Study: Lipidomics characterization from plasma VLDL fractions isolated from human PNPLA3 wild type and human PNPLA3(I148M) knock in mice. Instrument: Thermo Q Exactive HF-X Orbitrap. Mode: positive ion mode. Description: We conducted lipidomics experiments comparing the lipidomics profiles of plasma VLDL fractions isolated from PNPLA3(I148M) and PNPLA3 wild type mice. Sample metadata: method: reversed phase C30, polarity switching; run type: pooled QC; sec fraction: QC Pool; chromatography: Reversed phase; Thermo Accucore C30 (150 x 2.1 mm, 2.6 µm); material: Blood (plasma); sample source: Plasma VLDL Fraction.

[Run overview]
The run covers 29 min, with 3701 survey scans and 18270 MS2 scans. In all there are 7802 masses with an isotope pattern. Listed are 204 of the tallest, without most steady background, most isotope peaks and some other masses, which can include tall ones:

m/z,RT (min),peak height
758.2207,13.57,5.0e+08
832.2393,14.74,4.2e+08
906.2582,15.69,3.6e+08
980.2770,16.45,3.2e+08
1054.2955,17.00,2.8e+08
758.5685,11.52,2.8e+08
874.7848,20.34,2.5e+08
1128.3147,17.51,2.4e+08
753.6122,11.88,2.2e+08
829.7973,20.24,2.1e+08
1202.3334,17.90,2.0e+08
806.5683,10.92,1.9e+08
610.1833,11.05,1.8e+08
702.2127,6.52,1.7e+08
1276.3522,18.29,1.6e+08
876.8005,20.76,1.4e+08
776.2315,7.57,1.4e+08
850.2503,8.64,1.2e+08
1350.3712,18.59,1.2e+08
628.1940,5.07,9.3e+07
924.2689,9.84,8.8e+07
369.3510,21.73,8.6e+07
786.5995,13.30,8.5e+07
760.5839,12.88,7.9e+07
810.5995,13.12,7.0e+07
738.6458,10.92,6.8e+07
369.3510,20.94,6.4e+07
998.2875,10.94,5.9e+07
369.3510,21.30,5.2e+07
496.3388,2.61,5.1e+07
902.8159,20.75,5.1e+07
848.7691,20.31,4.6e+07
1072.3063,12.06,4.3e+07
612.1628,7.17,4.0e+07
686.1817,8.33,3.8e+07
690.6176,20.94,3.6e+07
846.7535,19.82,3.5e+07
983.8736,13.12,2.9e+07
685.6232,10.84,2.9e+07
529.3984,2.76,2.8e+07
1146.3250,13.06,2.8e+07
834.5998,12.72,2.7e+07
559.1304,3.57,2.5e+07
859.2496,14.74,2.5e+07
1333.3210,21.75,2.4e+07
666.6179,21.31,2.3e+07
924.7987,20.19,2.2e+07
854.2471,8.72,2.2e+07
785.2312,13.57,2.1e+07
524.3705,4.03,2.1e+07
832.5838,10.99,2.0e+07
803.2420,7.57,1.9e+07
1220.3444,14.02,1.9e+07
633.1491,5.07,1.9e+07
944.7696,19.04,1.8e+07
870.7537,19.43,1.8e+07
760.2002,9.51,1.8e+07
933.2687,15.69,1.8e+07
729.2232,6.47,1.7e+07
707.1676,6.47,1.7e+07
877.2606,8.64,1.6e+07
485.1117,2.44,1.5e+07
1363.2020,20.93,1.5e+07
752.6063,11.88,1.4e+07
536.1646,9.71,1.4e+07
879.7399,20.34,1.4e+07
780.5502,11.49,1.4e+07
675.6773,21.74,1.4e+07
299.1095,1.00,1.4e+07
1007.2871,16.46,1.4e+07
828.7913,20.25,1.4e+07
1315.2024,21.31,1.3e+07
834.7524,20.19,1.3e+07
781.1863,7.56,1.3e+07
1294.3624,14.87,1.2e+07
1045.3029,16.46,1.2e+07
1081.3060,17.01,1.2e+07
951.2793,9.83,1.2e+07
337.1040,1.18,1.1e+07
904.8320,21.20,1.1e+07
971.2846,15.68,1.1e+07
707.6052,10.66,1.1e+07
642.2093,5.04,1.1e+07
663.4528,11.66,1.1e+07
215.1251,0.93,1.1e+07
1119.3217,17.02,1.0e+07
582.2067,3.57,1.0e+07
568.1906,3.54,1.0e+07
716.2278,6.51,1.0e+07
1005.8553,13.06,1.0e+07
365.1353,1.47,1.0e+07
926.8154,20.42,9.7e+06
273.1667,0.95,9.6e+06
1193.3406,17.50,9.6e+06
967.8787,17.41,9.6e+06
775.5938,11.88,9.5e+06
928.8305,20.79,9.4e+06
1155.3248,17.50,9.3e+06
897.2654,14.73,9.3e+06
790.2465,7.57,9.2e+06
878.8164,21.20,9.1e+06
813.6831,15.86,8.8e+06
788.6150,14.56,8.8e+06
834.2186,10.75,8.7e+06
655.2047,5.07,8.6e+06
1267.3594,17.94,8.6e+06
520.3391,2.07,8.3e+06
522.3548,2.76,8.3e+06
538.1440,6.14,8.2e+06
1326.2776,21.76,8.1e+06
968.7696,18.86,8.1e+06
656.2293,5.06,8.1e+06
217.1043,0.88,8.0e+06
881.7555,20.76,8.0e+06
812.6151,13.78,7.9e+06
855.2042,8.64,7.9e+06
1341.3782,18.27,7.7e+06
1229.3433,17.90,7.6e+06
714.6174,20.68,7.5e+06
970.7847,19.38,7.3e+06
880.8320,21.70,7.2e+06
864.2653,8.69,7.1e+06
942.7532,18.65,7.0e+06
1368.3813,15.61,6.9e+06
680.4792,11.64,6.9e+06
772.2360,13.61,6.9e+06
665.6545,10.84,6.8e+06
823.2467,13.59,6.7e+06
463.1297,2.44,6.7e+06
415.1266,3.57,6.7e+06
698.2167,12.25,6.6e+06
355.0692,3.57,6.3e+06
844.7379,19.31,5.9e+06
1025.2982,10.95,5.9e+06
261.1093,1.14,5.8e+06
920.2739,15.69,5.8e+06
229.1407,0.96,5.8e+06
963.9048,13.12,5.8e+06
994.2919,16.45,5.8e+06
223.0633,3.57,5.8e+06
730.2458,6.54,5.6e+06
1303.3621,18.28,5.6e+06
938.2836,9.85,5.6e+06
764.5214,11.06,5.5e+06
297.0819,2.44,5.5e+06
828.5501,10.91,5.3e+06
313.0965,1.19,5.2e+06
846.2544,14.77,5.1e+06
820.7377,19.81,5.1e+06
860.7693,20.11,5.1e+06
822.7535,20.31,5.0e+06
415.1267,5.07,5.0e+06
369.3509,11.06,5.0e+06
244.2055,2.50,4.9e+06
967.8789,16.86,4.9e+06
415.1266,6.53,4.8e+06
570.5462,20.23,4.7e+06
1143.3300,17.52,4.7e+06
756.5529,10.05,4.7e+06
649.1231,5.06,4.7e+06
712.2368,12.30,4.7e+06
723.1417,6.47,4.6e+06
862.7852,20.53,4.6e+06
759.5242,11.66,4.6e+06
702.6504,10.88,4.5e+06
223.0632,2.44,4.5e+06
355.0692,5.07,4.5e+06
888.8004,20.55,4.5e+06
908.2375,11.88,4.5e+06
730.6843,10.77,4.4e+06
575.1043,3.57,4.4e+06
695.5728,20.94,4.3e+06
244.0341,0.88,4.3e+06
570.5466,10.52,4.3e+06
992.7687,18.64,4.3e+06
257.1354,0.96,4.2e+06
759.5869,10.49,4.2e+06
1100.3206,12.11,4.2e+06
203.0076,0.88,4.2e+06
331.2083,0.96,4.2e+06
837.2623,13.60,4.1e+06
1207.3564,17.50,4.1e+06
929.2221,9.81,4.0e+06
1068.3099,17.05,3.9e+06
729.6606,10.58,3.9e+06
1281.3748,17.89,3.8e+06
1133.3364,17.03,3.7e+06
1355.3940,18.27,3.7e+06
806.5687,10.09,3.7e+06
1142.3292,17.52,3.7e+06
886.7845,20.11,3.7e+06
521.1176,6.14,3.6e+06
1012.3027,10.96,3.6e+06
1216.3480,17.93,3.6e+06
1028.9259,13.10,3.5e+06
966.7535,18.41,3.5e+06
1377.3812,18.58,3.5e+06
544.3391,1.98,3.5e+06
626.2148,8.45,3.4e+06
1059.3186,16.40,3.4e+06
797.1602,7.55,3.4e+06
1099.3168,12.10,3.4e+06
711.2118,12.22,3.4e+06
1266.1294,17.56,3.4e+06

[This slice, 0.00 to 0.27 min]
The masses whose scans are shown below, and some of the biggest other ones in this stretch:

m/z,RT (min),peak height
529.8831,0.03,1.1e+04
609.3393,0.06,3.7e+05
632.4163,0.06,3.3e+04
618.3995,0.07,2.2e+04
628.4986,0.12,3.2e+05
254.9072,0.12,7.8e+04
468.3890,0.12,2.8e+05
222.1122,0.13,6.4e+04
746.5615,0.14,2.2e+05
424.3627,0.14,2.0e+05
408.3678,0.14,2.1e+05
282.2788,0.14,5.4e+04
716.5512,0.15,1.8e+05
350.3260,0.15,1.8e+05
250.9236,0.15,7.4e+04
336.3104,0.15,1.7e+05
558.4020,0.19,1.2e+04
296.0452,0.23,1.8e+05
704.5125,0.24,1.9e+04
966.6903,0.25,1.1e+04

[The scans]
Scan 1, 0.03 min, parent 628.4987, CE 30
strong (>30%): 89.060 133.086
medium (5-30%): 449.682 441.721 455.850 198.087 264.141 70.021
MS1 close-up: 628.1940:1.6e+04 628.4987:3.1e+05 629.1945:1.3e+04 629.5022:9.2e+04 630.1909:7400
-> C32H70NO10+; most likely C32H66O10 as [M+NH4]+. No structure assigned.
Candidates for C32H66O10 [M+NH4]+, with the chance of each:
CCCCCCCCCCCCCCOCCOCCOCCOCCOCCOCCOCCOCCOCCO (0.43)
CCCCCCCCOCCOCCOCCOCCOCCOCCOCCOCCOCCOCCCCCC (0.07)
CCCCCCCOCCOCCOCCOCCOCCOCCOCCOCCOCCOCCCCCCC (0.05)
other (0.45)
Assigned peaks:
m/z 89.060 C4H9O2+
m/z 133.086 C6H13O3+

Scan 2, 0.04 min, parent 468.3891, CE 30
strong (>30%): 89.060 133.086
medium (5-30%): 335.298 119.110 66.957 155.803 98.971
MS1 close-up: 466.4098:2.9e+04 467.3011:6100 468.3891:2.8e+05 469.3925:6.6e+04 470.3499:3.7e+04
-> Ion formula probably C24H54NO7+.
Candidates for C24H50O7 [M+NH4]+, with the chance of each:
Hexaethylene glycol monododecyl ether, CCCCCCCCCCCCOCCOCCOCCOCCOCCOCCO (0.22)
other (0.78)

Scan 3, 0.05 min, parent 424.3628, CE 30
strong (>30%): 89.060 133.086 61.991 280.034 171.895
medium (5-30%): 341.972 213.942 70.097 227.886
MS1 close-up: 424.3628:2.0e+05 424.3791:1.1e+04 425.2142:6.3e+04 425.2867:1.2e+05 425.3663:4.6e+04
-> [M+NH4]+ of C22H46O6; a weak lead is Laureth-5, CCCCCCCCCCCCOCCOCCOCCOCCOCCO or something close to it. Some main peaks are unassigned, so the spectrum may be mixed.

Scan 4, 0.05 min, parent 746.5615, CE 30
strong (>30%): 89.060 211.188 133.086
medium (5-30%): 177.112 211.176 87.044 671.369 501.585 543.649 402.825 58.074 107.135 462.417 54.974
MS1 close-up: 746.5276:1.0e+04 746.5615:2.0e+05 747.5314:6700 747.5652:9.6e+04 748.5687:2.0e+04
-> Ion formula probably C37H80NO13+. A better scan would help confirm this.
Candidates for C37H76O13 [M+NH4]+, with the chance of each:
CCCCCCCCCCCCCOCCOCCOCCOCCOCCOCCOCCOCCOCCOCCOCCOCCO (0.18)
other (0.82)
Assigned peaks:
m/z 87.044 C4H7O2+
m/z 89.060 C4H9O2+
m/z 133.086 C6H13O3+
m/z 177.112 C8H17O4+
m/z 462.417 C26H56NO5+

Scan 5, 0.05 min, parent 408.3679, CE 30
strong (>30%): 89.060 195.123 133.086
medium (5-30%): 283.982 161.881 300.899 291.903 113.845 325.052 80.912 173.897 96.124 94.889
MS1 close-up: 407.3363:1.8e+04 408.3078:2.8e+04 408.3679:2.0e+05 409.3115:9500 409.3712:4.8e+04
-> Ion formula probably C22H50NO5+. The call may need more than this one scan.
Candidates for C22H46O5 [M+NH4]+, with the chance of each:
2-[2-[2-(2-tetradecoxyethoxy)ethoxy]ethoxy]ethanol, CCCCCCCCCCCCCCOCCOCCOCCOCCO (0.19)
other (0.81)
Assigned peaks:
m/z 195.123 C8H19O5+

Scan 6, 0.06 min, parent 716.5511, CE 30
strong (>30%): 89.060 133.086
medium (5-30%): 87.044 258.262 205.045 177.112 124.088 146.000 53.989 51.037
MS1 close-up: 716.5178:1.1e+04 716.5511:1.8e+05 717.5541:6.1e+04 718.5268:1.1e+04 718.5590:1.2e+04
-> C36H78NO12+; most likely C36H74O12 as [M+NH4]+. No structure assigned. Class: Organooxygen compounds.
Candidates for C36H74O12 [M+NH4]+, with the chance of each:
CCCCCCCCCCCCCCOCCOCCOCCOCCOCCOCCOCCOCCOCCOCCOCCO (0.27)
other (0.73)
Assigned peaks:
m/z 87.044 C4H7O2+
m/z 89.060 C4H9O2+
m/z 133.086 C6H13O3+
m/z 177.112 C8H17O4+

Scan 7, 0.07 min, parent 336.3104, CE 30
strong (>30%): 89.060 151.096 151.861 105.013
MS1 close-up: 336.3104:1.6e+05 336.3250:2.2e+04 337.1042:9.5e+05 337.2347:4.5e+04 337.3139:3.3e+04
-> Ion formula probably C18H42NO4+.
Candidates for C18H38O4 [M+NH4]+, with the chance of each:
Triethylene Glycol Monododecyl Ether, CCCCCCCCCCCCOCCOCCOCCO (0.28)
other (0.72)
Assigned peaks:
m/z 151.096 C6H15O4+

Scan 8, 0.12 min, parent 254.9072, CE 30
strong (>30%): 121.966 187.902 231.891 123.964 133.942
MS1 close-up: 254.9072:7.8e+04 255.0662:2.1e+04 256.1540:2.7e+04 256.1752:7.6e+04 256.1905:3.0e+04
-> Likely inorganic or metal-containing ion. The spectrum may be mixed.

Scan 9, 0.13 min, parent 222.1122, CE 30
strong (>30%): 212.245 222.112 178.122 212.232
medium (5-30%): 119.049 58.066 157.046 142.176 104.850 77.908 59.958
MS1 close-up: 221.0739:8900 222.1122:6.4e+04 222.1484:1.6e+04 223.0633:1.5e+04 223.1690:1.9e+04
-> Ion formula probably C12H16NO3+. Some main peaks are unassigned, so the spectrum may be mixed.

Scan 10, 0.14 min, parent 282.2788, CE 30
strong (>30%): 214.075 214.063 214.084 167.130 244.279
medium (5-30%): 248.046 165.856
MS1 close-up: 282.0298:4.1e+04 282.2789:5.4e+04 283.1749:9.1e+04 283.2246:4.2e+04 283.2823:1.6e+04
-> Ion formula probably C18H36NO+. Some main peaks are unassigned, so the spectrum may be mixed. The spectrum may be mixed.

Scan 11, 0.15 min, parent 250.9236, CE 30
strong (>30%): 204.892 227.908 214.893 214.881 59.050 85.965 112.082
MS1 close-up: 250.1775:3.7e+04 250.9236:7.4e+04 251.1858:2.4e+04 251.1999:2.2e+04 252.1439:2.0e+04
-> Likely inorganic or metal-containing ion.

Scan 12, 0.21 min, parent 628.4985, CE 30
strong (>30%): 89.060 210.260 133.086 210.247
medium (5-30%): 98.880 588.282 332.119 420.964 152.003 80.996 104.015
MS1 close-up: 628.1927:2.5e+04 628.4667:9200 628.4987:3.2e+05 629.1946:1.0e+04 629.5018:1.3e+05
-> Ion formula probably C32H70NO10+.
Candidates for C32H66O10 [M+NH4]+, with the chance of each:
CCCCCCCCCCCCCCOCCOCCOCCOCCOCCOCCOCCOCCOCCO (0.43)
other (0.57)
Assigned peaks:
m/z 89.060 C4H9O2+
m/z 133.086 C6H13O3+

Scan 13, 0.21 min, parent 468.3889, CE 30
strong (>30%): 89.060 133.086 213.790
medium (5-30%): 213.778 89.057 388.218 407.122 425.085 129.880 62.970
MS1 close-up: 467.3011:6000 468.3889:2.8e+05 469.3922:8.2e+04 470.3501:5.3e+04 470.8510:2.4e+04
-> Ion formula probably C24H54NO7+.
Candidates for C24H50O7 [M+NH4]+, with the chance of each:
Hexaethylene glycol monododecyl ether, CCCCCCCCCCCCOCCOCCOCCOCCOCCOCCO (0.43)
other (0.57)

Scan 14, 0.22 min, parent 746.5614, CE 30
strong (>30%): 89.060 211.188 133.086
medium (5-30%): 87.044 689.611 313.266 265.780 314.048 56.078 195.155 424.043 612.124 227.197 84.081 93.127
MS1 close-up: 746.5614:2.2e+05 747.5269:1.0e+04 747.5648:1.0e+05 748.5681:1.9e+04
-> C37H80NO13+; most likely C37H76O13 as [M+NH4]+. No structure assigned.
Candidates for C37H76O13 [M+NH4]+, with the chance of each:
CCCCCCCCCCCCCOCCOCCOCCOCCOCCOCCOCCOCCOCCOCCOCCOCCO (0.29)
CC(C)CCCCCCCCCCOCCOCCOCCOCCOCCOCCOCCOCCOCCOCCOCCOCCO (0.03)
other (0.68)
Assigned peaks:
m/z 87.044 C4H7O2+
m/z 89.060 C4H9O2+
m/z 133.086 C6H13O3+

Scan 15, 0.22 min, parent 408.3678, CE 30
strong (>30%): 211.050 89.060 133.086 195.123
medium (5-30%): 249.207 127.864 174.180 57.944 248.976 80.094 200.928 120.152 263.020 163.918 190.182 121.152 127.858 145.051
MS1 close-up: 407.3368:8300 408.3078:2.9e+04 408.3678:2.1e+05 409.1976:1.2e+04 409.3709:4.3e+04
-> Ion formula probably C22H50NO5+. The call may need more than this one scan. Some main peaks are unassigned, so the spectrum may be mixed.

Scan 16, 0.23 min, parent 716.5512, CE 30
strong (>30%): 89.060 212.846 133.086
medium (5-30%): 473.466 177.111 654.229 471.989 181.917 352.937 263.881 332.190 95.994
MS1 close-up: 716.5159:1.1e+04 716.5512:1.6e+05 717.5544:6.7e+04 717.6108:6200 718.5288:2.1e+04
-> C36H78NO12+; most likely C36H74O12 as [M+NH4]+. No structure assigned.
Candidates for C36H74O12 [M+NH4]+, with the chance of each:
CCCCCCCCCCCCCCOCCOCCOCCOCCOCCOCCOCCOCCOCCOCCOCCO (0.04)
CCCCCCCOCCOCCOCCOCCOCCOCCOCCOCCOCCOCCOCCOCCCCCCC (0.04)
CCCCCCCCOCCOCCOCCOCCOCCOCCOCCOCCOCCOCCOCCOCCCCCC (0.03)
other (0.89)
Assigned peaks:
m/z 89.060 C4H9O2+
m/z 133.086 C6H13O3+
m/z 177.111 C8H17O4+

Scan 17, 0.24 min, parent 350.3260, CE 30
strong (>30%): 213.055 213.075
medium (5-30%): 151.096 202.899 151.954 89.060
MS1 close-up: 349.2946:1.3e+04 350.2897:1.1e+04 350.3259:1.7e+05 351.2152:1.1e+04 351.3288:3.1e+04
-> C19H44NO4+; most likely C19H40O4 as [M+NH4]+. No structure assigned. Some main peaks are unassigned, so the spectrum may be mixed.

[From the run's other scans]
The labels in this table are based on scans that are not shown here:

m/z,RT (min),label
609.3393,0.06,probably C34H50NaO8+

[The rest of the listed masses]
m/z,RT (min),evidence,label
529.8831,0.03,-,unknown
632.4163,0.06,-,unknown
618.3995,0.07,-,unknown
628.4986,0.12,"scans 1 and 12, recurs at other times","probably C32H66O10 [M+NH4]+ (perhaps background, or a peak's tail)"
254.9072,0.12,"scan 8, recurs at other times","probably an inorganic or metal-containing ion (perhaps background, or a peak's tail)"
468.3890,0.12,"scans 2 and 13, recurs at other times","tentatively C24H54NO7+ (perhaps background, or a peak's tail)"
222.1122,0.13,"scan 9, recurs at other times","tentatively C12H16NO3+ (the spectrum may be mixed) (perhaps background, or a peak's tail)"
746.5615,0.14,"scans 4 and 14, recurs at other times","probably C37H76O13 [M+NH4]+ (perhaps background, or a peak's tail)"
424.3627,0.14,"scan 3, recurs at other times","tentatively Laureth-5 or an isomer, C22H46O6 [M+NH4]+ (the spectrum may be mixed), usually a lab contaminant (perhaps background, or a peak's tail)"
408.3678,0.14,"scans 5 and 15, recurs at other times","tentatively C22H50NO5+ (perhaps background, or a peak's tail)"
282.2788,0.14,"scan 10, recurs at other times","tentatively C18H36NO+ (the spectrum may be mixed) (perhaps background, or a peak's tail)"
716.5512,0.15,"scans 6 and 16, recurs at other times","probably C36H74O12 [M+NH4]+ (perhaps background, or a peak's tail)"
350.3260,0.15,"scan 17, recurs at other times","probably C19H40O4 [M+NH4]+ (the spectrum may be mixed) (perhaps background, or a peak's tail)"
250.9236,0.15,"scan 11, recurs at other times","probably an inorganic or metal-containing ion (perhaps background, or a peak's tail)"
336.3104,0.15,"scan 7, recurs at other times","tentatively C18H42NO4+ (perhaps background, or a peak's tail)"
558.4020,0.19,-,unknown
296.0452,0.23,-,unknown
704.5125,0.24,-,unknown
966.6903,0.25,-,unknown